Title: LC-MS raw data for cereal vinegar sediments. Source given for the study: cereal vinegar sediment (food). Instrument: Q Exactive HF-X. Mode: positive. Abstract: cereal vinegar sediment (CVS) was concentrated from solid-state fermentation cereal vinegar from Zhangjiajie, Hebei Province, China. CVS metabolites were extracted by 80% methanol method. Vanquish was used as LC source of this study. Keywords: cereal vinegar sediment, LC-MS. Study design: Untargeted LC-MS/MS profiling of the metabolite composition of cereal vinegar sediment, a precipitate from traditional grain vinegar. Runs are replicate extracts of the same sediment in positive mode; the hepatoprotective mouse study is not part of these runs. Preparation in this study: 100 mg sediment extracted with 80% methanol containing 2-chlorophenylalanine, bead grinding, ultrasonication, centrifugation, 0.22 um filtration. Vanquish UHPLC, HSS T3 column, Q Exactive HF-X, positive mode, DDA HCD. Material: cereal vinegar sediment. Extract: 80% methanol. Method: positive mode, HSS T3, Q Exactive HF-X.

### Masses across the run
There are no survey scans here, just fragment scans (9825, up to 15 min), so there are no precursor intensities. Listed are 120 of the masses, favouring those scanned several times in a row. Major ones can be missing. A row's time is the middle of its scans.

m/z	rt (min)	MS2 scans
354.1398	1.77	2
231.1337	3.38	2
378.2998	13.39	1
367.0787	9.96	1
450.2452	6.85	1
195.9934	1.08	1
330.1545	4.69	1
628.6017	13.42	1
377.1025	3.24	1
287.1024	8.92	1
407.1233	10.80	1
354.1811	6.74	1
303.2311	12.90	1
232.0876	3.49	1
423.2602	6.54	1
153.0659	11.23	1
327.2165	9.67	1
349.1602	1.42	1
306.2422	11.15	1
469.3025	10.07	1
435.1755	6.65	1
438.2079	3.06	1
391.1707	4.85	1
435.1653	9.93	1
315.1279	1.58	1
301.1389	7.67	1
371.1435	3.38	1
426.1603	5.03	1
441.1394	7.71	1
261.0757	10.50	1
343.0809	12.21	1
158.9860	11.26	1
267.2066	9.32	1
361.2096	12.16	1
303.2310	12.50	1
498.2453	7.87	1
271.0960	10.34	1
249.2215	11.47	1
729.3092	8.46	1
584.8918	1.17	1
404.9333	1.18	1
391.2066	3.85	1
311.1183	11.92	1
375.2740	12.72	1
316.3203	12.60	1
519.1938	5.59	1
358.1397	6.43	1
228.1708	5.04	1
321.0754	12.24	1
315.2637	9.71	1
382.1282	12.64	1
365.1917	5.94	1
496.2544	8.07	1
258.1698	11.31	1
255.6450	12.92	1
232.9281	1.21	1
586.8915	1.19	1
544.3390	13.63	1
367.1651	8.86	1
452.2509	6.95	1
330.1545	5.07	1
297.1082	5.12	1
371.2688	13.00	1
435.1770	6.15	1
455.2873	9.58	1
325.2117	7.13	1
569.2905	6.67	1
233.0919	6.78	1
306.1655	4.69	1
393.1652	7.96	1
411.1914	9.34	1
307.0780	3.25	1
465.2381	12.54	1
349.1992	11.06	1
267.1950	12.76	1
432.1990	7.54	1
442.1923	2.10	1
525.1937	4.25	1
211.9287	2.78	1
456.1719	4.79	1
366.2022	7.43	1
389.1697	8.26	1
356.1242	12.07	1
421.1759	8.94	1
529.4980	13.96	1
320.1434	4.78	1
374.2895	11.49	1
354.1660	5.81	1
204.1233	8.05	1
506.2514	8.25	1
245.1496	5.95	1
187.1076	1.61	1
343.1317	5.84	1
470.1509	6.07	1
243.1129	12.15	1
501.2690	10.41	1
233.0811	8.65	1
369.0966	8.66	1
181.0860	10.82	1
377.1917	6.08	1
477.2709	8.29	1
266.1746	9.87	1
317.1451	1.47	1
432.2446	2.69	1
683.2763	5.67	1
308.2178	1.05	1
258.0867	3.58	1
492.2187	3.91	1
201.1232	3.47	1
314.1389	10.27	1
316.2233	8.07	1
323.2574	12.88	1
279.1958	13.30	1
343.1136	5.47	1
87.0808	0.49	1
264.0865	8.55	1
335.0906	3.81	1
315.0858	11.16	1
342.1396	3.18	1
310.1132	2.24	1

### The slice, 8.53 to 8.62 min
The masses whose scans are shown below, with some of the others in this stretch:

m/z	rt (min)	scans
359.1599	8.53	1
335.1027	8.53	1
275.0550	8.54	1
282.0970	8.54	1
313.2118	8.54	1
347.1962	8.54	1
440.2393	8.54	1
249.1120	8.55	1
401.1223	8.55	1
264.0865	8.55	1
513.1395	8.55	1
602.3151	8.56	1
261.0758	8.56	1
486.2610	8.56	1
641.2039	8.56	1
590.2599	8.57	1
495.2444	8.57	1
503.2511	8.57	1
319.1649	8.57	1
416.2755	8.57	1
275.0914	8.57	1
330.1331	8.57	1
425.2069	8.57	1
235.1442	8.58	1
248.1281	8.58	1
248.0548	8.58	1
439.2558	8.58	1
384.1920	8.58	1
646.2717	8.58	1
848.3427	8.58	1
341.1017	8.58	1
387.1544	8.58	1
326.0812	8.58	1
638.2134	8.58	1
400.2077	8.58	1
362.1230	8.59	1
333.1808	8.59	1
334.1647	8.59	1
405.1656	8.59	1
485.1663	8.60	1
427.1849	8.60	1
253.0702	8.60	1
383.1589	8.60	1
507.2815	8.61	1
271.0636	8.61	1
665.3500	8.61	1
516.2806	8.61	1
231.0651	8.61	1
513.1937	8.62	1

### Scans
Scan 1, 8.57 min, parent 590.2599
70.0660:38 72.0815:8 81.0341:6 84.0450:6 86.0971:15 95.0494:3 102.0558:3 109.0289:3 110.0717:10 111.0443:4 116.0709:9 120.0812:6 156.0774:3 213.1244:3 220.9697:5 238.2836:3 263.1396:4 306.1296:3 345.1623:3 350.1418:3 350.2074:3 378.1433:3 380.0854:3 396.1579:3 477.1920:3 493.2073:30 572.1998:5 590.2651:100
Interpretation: By mass alone: 156.0774 C6H10N3O2+, 120.0812 C8H10N+, 116.0709 C5H10NO2+, 111.0443 C6H7O2+, 110.0717 C5H8N3+, 109.0289 C6H5O2+, 102.0558 C4H8NO2+, 95.0494 C6H7O+, 86.0971 C5H12N+, 84.0450 C4H6NO+, 81.0341 C5H5O+, 72.0815 C4H10N+, 70.0660 C4H8N+. Often a marker: 120.0812 (phenylalanine immonium), 110.0717 (histidine immonium), 86.0971 (leucine or isoleucine immonium); isomers are possible. Formula: undetermined. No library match.

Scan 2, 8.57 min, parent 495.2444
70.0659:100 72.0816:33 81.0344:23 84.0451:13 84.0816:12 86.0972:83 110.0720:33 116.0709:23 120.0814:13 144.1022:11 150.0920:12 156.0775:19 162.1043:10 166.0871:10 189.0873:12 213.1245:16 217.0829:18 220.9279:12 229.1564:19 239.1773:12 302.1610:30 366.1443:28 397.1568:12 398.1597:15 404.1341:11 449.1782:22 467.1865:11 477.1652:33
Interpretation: By mass alone: 156.0775 C6H10N3O2+, 150.0920 C9H12NO+, 144.1022 C7H14NO2+, 120.0814 C8H10N+, 116.0709 C5H10NO2+, 110.0720 C5H8N3+, 86.0972 C5H12N+, 84.0816 C5H10N+, 84.0451 C4H6NO+, 81.0344 C5H5O+, 72.0816 C4H10N+, 70.0659 C4H8N+. Often a marker: 110.0720 (histidine immonium), 86.0972 (leucine or isoleucine immonium), 70.0659 (proline immonium); isomers are possible. Formula: undetermined. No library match.

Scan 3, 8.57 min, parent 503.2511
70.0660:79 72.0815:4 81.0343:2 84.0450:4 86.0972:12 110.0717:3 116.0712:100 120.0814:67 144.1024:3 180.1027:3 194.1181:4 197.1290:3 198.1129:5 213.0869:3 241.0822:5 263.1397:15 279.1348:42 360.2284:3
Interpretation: Likely formula C25H34N4O7 ([M+H]+, ion C25H35N4O7+). (p = 0.95).
Annotated peaks:
279.1348 C14H19N2O4+
263.1397 C14H19N2O3+
241.0822 C10H13N2O5+
198.1129 C10H16NO3+
120.0814 C8H10N+
116.0712 C5H10NO2+
86.0972 C5H12N+
84.0450 C4H6NO+
70.0660 C4H8N+

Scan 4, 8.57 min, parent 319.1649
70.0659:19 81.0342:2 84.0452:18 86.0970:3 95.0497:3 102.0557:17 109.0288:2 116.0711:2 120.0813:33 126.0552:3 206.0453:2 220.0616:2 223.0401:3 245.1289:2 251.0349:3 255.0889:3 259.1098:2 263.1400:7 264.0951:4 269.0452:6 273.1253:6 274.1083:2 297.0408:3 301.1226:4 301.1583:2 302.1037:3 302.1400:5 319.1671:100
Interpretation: Tentative composition C17H23N2O4+. (p = 0.84).
Annotated peaks:
319.1671 precursor
302.1400 C17H20NO4+ (loss of NH3)
274.1083 C15H16NO4+ (loss of C2H7N)
273.1253 C15H17N2O3+ (loss of C2H6O)
263.1400 C14H19N2O3+ (loss of C3H4O)
259.1098 C14H15N2O3+ (loss of C3H8O)
245.1289 C14H17N2O2+ (loss of C3H6O2)
220.0616 C11H10NO4+ (loss of C6H13N)
206.0453 C10H8NO4+
126.0552 C6H8NO2+
120.0813 C8H10N+
116.0711 C5H10NO2+
109.0288 C6H5O2+
102.0557 C4H8NO2+
95.0497 C6H7O+
86.0970 C5H12N+
84.0452 C4H6NO+
81.0342 C5H5O+
70.0659 C4H8N+

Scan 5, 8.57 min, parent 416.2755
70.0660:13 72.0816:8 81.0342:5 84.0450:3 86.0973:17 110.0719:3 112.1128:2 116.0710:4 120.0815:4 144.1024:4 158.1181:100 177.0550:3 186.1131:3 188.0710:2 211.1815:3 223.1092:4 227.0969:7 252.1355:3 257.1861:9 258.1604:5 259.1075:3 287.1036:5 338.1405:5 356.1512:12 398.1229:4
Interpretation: Likely formula C20H37N3O6 ([M+H]+, ion C20H38N3O6+). A better scan would help confirm this. (p = 0.70).
Annotated peaks:
257.1861 C13H25N2O3+
158.1181 C8H16NO2+
144.1024 C7H14NO2+
120.0815 C8H10N+
86.0973 C5H12N+
81.0342 C5H5O+
72.0816 C4H10N+
70.0660 C4H8N+

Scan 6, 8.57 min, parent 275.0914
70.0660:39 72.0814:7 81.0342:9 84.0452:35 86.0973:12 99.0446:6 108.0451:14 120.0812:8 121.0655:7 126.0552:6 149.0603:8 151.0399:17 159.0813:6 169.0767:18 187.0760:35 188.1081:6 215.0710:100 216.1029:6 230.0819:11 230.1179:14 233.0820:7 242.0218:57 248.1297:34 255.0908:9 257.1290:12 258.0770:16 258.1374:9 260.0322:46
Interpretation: Mass differences fit C2H4O2 to 215.0710. By mass alone: 121.0655 C8H9O+, 120.0812 C8H10N+, 108.0451 C6H6NO+, 99.0446 C5H7O2+, 86.0973 C5H12N+, 84.0452 C4H6NO+, 81.0342 C5H5O+, 72.0814 C4H10N+, 70.0660 C4H8N+. Often a marker: 84.0452 (glutamate or glutamine fragment), 70.0660 (proline immonium); isomers are possible. Formula: undetermined. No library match.

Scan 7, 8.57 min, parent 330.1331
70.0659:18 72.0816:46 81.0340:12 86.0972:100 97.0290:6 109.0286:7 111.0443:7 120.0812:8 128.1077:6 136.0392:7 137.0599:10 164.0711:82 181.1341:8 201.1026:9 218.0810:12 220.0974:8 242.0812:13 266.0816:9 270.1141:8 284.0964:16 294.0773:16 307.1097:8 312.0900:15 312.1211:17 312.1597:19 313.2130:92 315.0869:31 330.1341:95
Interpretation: Tentative composition C18H20NO5+. This ion alone may not settle the call. (p = 0.68).
Annotated peaks:
330.1341 precursor
270.1141 C16H16NO3+ (loss of C2H4O2)
266.0816 C16H12NO3+
220.0974 C12H14NO3+
164.0711 C9H10NO2+
137.0599 C8H9O2+
136.0392 C7H6NO2+
128.1077 C7H14NO+
120.0812 C8H10N+
111.0443 C6H7O2+
109.0286 C6H5O2+
97.0290 C5H5O2+
86.0972 C5H12N+
81.0340 C5H5O+
72.0816 C4H10N+
70.0659 C4H8N+

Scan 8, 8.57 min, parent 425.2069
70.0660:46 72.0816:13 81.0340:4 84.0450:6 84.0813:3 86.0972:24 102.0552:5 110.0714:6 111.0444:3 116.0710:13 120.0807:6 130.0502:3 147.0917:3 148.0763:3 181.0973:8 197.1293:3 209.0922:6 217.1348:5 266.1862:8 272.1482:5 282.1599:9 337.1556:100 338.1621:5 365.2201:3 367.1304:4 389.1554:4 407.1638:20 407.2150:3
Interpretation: By mass alone: 120.0807 C8H10N+, 116.0710 C5H10NO2+, 110.0714 C5H8N3+, 102.0552 C4H8NO2+, 86.0972 C5H12N+, 84.0450 C4H6NO+, 72.0816 C4H10N+, 70.0660 C4H8N+. Often a marker: 86.0972 (leucine or isoleucine immonium), 70.0660 (proline immonium); isomers are possible. Formula: undetermined. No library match.

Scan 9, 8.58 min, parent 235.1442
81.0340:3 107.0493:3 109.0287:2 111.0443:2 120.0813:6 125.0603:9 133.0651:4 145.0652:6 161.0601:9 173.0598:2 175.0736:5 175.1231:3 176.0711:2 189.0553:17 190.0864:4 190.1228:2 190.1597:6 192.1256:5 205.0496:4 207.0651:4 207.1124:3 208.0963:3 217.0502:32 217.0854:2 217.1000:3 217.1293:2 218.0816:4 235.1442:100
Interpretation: Tentative composition C13H19N2O2+. This ion alone may not settle the call.

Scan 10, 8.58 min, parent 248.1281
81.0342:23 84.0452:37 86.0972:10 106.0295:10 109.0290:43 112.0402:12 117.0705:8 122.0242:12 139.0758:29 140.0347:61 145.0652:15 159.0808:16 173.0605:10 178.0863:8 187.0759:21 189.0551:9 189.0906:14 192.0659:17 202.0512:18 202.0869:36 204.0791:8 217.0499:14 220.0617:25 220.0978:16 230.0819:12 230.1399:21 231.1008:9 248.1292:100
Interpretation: Likely formula C14H17NO3 ([M+H]+, ion C14H18NO3+). (p = 0.84).
Annotated peaks:
248.1292 precursor
220.0978 C12H14NO3+ (loss of C2H4)
204.0791 C12H12O3+•
202.0869 C12H12NO2+ (loss of C2H6O)
192.0659 C10H10NO3+ (loss of C4H8)
189.0551 C11H9O3+ (loss of C3H9N)
187.0759 C12H11O2+ (loss of C2H7NO)
178.0863 C10H12NO2+ (loss of C4H6O)
173.0605 C11H9O2+ (loss of C3H9NO)
159.0808 C11H11O+ (loss of C3H7NO2)
145.0652 C10H9O+
140.0347 C6H6NO3+
139.0758 C8H11O2+
122.0242 C6H4NO2+
117.0705 C9H9+
112.0402 C5H6NO2+
109.0290 C6H5O2+
106.0295 C6H4NO+
86.0972 C5H12N+
84.0452 C4H6NO+
81.0342 C5H5O+

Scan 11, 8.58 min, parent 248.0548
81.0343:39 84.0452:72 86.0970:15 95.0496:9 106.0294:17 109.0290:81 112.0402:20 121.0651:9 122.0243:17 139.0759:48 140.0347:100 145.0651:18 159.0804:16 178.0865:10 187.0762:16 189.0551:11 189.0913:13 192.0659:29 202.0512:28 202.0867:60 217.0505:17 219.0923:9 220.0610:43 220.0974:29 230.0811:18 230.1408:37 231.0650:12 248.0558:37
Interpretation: Likely formula C12H9NO5 ([M+H]+, ion C12H10NO5+). (p = 0.95).
Annotated peaks:
248.0558 precursor
220.0610 C11H10NO4+ (loss of CO)
202.0512 C11H8NO3+ (loss of CH2O2)
192.0659 C10H10NO3+ (loss of C2O2)
189.0551 C11H9O3+ (loss of CHNO2)
145.0651 C10H9O+
140.0347 C6H6NO3+
122.0243 C6H4NO2+
112.0402 C5H6NO2+
109.0290 C6H5O2+
106.0294 C6H4NO+
95.0496 C6H7O+
84.0452 C4H6NO+
81.0343 C5H5O+

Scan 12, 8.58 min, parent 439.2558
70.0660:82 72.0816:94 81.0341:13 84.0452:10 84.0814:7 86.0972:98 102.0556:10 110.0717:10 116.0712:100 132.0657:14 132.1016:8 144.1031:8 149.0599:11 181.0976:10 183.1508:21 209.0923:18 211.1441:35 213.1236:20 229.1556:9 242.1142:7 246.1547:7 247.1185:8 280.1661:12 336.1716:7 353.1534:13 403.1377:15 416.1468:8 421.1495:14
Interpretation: Likely formula C21H34N4O6 ([M+H]+, ion C21H35N4O6+). A better scan would help confirm this. (p = 0.76).
Annotated peaks:
336.1716 C20H22N3O2+
280.1661 C14H22N3O3+
247.1185 C11H19O6+
242.1142 C10H16N3O4+
229.1556 C11H21N2O3+
213.1236 C10H17N2O3+
211.1441 C11H19N2O2+
209.0923 C10H13N2O3+
183.1508 C10H19N2O+
181.0976 C9H13N2O2+
149.0599 C9H9O2+
144.1031 C7H14NO2+
132.1016 C6H14NO2+
132.0657 C5H10NO3+
116.0712 C5H10NO2+
110.0717 C5H8N3+
102.0556 C4H8NO2+
86.0972 C5H12N+
84.0814 C5H10N+
84.0452 C4H6NO+
81.0341 C5H5O+
72.0816 C4H10N+
70.0660 C4H8N+

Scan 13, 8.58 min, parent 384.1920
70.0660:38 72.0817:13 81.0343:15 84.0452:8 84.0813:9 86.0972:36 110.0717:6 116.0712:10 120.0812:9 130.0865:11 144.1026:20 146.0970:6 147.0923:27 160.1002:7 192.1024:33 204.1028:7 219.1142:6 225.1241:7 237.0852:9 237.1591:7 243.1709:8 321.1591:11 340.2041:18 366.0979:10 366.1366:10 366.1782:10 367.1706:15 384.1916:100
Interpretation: Mass differences fit CO2 to 340.2041. Candidate ion formulas, none certain: C21H26N3O4+, score 0.89. If right, neutral C21H25N3O4, [M+H]+. If C21H26N3O4+: fragment formulas: 340.2041 C20H26N3O2+, 225.1241 C11H17N2O3+, 219.1142 C12H15N2O2+, 204.1028 C12H14NO2+, 192.1024 C11H14NO2+, 147.0923 C9H11N2+, 146.0970 C10H12N+, 144.1026 C7H14NO2+, 130.0865 C6H12NO2+, 120.0812 C8H10N+, 116.0712 C5H10NO2+, 110.0717 C5H8N3+, 86.0972 C5H12N+, 84.0813 C5H10N+, 84.0452 C4H6NO+, 81.0343 C5H5O+, 72.0817 C4H10N+, 70.0660 C4H8N+. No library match.

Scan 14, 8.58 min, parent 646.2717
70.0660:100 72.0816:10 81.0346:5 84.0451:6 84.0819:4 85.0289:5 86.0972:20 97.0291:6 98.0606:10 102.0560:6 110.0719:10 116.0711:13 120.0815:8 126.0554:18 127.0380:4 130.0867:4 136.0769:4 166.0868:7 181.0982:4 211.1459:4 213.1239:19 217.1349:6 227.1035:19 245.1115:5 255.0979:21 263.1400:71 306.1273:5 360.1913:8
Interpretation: By mass alone: 126.0554 C6H8NO2+, 120.0815 C8H10N+, 116.0711 C5H10NO2+, 110.0719 C5H8N3+, 102.0560 C4H8NO2+, 98.0606 C5H8NO+, 97.0291 C5H5O2+, 86.0972 C5H12N+, 84.0451 C4H6NO+, 72.0816 C4H10N+, 70.0660 C4H8N+. Often a marker: 86.0972 (leucine or isoleucine immonium), 70.0660 (proline immonium); isomers are possible. Formula: undetermined. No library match.

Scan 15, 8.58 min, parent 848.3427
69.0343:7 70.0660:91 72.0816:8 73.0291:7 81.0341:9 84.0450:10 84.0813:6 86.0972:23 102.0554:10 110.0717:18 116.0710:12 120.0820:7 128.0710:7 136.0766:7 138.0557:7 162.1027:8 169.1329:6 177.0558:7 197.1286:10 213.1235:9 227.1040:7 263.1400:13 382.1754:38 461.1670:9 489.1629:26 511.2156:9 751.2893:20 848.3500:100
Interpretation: By mass alone: 162.1027 C9H12N3+, 138.0557 C7H8NO2+, 136.0766 C8H10NO+, 128.0710 C6H10NO2+, 116.0710 C5H10NO2+, 110.0717 C5H8N3+, 102.0554 C4H8NO2+, 86.0972 C5H12N+, 84.0813 C5H10N+, 84.0450 C4H6NO+, 81.0341 C5H5O+, 73.0291 C3H5O2+, 72.0816 C4H10N+, 70.0660 C4H8N+, 69.0343 C4H5O+. Often a marker: 110.0717 (histidine immonium), 86.0972 (leucine or isoleucine immonium), 70.0660 (proline immonium); isomers are possible. Formula: undetermined. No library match.

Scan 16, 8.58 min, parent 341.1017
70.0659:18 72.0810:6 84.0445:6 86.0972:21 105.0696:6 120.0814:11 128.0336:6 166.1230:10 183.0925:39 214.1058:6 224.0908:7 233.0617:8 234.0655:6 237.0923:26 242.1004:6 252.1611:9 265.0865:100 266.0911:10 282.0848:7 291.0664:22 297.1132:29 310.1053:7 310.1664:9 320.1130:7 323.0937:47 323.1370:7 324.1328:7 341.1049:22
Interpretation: Mass differences fit H2O to 323.0937, CO2 to 297.1132. By mass alone: 120.0814 C8H10N+, 86.0972 C5H12N+, 84.0445 C4H6NO+, 72.0810 C4H10N+, 70.0659 C4H8N+. Often a marker: 86.0972 (leucine or isoleucine immonium), 70.0659 (proline immonium); isomers are possible. Formula: undetermined. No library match.

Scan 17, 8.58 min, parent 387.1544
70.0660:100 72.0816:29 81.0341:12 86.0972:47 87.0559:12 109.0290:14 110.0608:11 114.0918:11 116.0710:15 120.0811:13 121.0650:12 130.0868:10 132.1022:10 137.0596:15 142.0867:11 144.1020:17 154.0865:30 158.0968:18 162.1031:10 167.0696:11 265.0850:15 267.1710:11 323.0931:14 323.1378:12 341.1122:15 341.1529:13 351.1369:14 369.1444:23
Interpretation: Mass differences fit H2O to 369.1444. Candidate ion formulas, none certain: C20H23N2O6+, score 0.85; C19H20N6NaO2+, score 0.11. If right, neutral C20H22N2O6, [M+H]+. If C20H23N2O6+: fragments: 351.1369 C20H19N2O4+, 323.0931 C19H15O5+, 158.0968 C11H12N+, 154.0865 C8H12NO2+, 144.1020 C7H14NO2+, 142.0867 C7H12NO2+, 137.0596 C8H9O2+, 132.1022 C6H14NO2+, 130.0868 C6H12NO2+, 121.0650 C8H9O+, 120.0811 C8H10N+, 116.0710 C5H10NO2+, 114.0918 C6H12NO+, 110.0608 C6H8NO+, 109.0290 C6H5O2+, 87.0559 C3H7N2O+, 86.0972 C5H12N+, 81.0341 C5H5O+, 72.0816 C4H10N+, 70.0660 C4H8N+. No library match.

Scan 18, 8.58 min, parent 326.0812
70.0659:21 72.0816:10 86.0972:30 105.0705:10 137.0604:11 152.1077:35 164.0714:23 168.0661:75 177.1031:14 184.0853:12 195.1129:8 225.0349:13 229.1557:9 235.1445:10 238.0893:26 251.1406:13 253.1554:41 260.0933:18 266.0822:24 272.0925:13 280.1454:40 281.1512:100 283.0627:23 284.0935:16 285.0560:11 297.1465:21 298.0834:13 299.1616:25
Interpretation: By mass alone: 168.0661 C8H10NO3+, 152.1077 C9H14NO+, 105.0705 C8H9+, 86.0972 C5H12N+, 72.0816 C4H10N+, 70.0659 C4H8N+. Often a marker: 86.0972 (leucine or isoleucine immonium), 70.0659 (proline immonium); isomers are possible. Formula: undetermined. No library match.

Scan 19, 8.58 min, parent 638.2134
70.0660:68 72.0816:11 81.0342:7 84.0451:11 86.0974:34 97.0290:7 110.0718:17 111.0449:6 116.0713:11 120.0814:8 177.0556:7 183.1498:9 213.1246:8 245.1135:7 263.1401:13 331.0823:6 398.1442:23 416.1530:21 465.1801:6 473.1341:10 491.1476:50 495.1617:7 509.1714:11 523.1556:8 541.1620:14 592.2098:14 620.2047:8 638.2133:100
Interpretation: Mass differences fit H2O to 620.2047, CH2O2 to 592.2098. Candidate ion formulas, none certain: C35H32N3O9+, score 0.52. If right, neutral C35H31N3O9, [M+H]+. If C35H32N3O9+: assigned ions: 620.2047 C35H30N3O8+, 592.2098 C34H30N3O7+, 541.1620 C30H25N2O8+, 509.1714 C30H25N2O6+, 495.1617 C34H23O4+, 491.1476 C26H23N2O8+, 331.0823 C17H15O7+, 263.1401 C14H19N2O3+, 245.1135 C10H17N2O5+, 213.1246 C10H17N2O3+, 183.1498 C10H19N2O+, 177.0556 C10H9O3+, 120.0814 C8H10N+, 116.0713 C5H10NO2+, 111.0449 C6H7O2+, 110.0718 C5H8N3+, 97.0290 C5H5O2+, 86.0974 C5H12N+, 84.0451 C4H6NO+, 81.0342 C5H5O+, 72.0816 C4H10N+, 70.0660 C4H8N+. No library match.

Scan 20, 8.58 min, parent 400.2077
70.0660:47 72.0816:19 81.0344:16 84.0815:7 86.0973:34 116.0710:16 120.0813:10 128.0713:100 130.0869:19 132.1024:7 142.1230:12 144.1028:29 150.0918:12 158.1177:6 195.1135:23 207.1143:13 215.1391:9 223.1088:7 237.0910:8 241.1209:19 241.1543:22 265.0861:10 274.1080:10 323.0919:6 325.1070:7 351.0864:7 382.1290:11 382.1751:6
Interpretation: By mass alone: 150.0918 C9H12NO+, 144.1028 C7H14NO2+, 142.1230 C8H16NO+, 132.1024 C6H14NO2+, 130.0869 C6H12NO2+, 128.0713 C6H10NO2+, 120.0813 C8H10N+, 116.0710 C5H10NO2+, 86.0973 C5H12N+, 84.0815 C5H10N+, 81.0344 C5H5O+, 72.0816 C4H10N+, 70.0660 C4H8N+. Often a marker: 86.0973 (leucine or isoleucine immonium), 70.0660 (proline immonium); isomers are possible. Formula: undetermined. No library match.

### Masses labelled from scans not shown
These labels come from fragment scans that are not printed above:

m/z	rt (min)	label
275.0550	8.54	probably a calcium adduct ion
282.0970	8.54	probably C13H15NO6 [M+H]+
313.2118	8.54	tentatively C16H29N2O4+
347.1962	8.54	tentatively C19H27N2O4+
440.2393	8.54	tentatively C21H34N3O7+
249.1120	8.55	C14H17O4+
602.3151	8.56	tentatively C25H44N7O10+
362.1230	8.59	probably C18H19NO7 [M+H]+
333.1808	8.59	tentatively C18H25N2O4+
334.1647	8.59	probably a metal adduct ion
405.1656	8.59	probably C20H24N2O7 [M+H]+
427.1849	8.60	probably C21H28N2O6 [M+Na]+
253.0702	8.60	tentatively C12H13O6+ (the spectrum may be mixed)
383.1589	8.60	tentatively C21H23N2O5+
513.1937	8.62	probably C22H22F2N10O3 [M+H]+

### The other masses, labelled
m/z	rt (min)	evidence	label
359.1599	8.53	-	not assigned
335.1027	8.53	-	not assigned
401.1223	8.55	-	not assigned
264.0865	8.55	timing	probably [M+H-H2O]+ of the molecule that gives 282.0970 (C13H15NO6)
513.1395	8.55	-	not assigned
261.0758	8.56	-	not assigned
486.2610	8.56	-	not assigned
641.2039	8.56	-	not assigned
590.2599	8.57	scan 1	not assigned
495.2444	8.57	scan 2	not assigned
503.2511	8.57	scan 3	probably C25H34N4O7 [M+H]+
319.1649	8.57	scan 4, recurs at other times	tentatively C17H23N2O4+ (perhaps background, or a peak's tail)
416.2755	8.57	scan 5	probably C20H37N3O6 [M+H]+
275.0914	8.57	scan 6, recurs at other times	not assigned (perhaps background, or a peak's tail)
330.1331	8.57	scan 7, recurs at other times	tentatively C18H20NO5+ (perhaps background, or a peak's tail)
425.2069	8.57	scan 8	not assigned
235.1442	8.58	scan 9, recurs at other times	tentatively C13H19N2O2+ (perhaps background, or a peak's tail)
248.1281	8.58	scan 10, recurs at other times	probably C14H17NO3 [M+H]+ (perhaps background, or a peak's tail)
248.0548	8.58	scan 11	probably C12H9NO5 [M+H]+
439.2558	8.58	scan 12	probably C21H34N4O6 [M+H]+
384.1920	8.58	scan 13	not assigned
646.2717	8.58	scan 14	not assigned
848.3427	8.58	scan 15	not assigned
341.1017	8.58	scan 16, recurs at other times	not assigned (perhaps background, or a peak's tail)
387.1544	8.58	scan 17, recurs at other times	not assigned (perhaps background, or a peak's tail)
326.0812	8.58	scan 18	not assigned
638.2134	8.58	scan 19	not assigned
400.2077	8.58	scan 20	not assigned
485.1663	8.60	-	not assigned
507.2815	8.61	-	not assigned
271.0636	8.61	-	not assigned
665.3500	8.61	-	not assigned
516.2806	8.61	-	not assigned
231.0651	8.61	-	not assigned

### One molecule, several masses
- At 8.54 min, 2 masses probably come from one molecule, C13H15NO6: 282.0970 [M+H]+ and 264.0865 [M+H-H2O]+.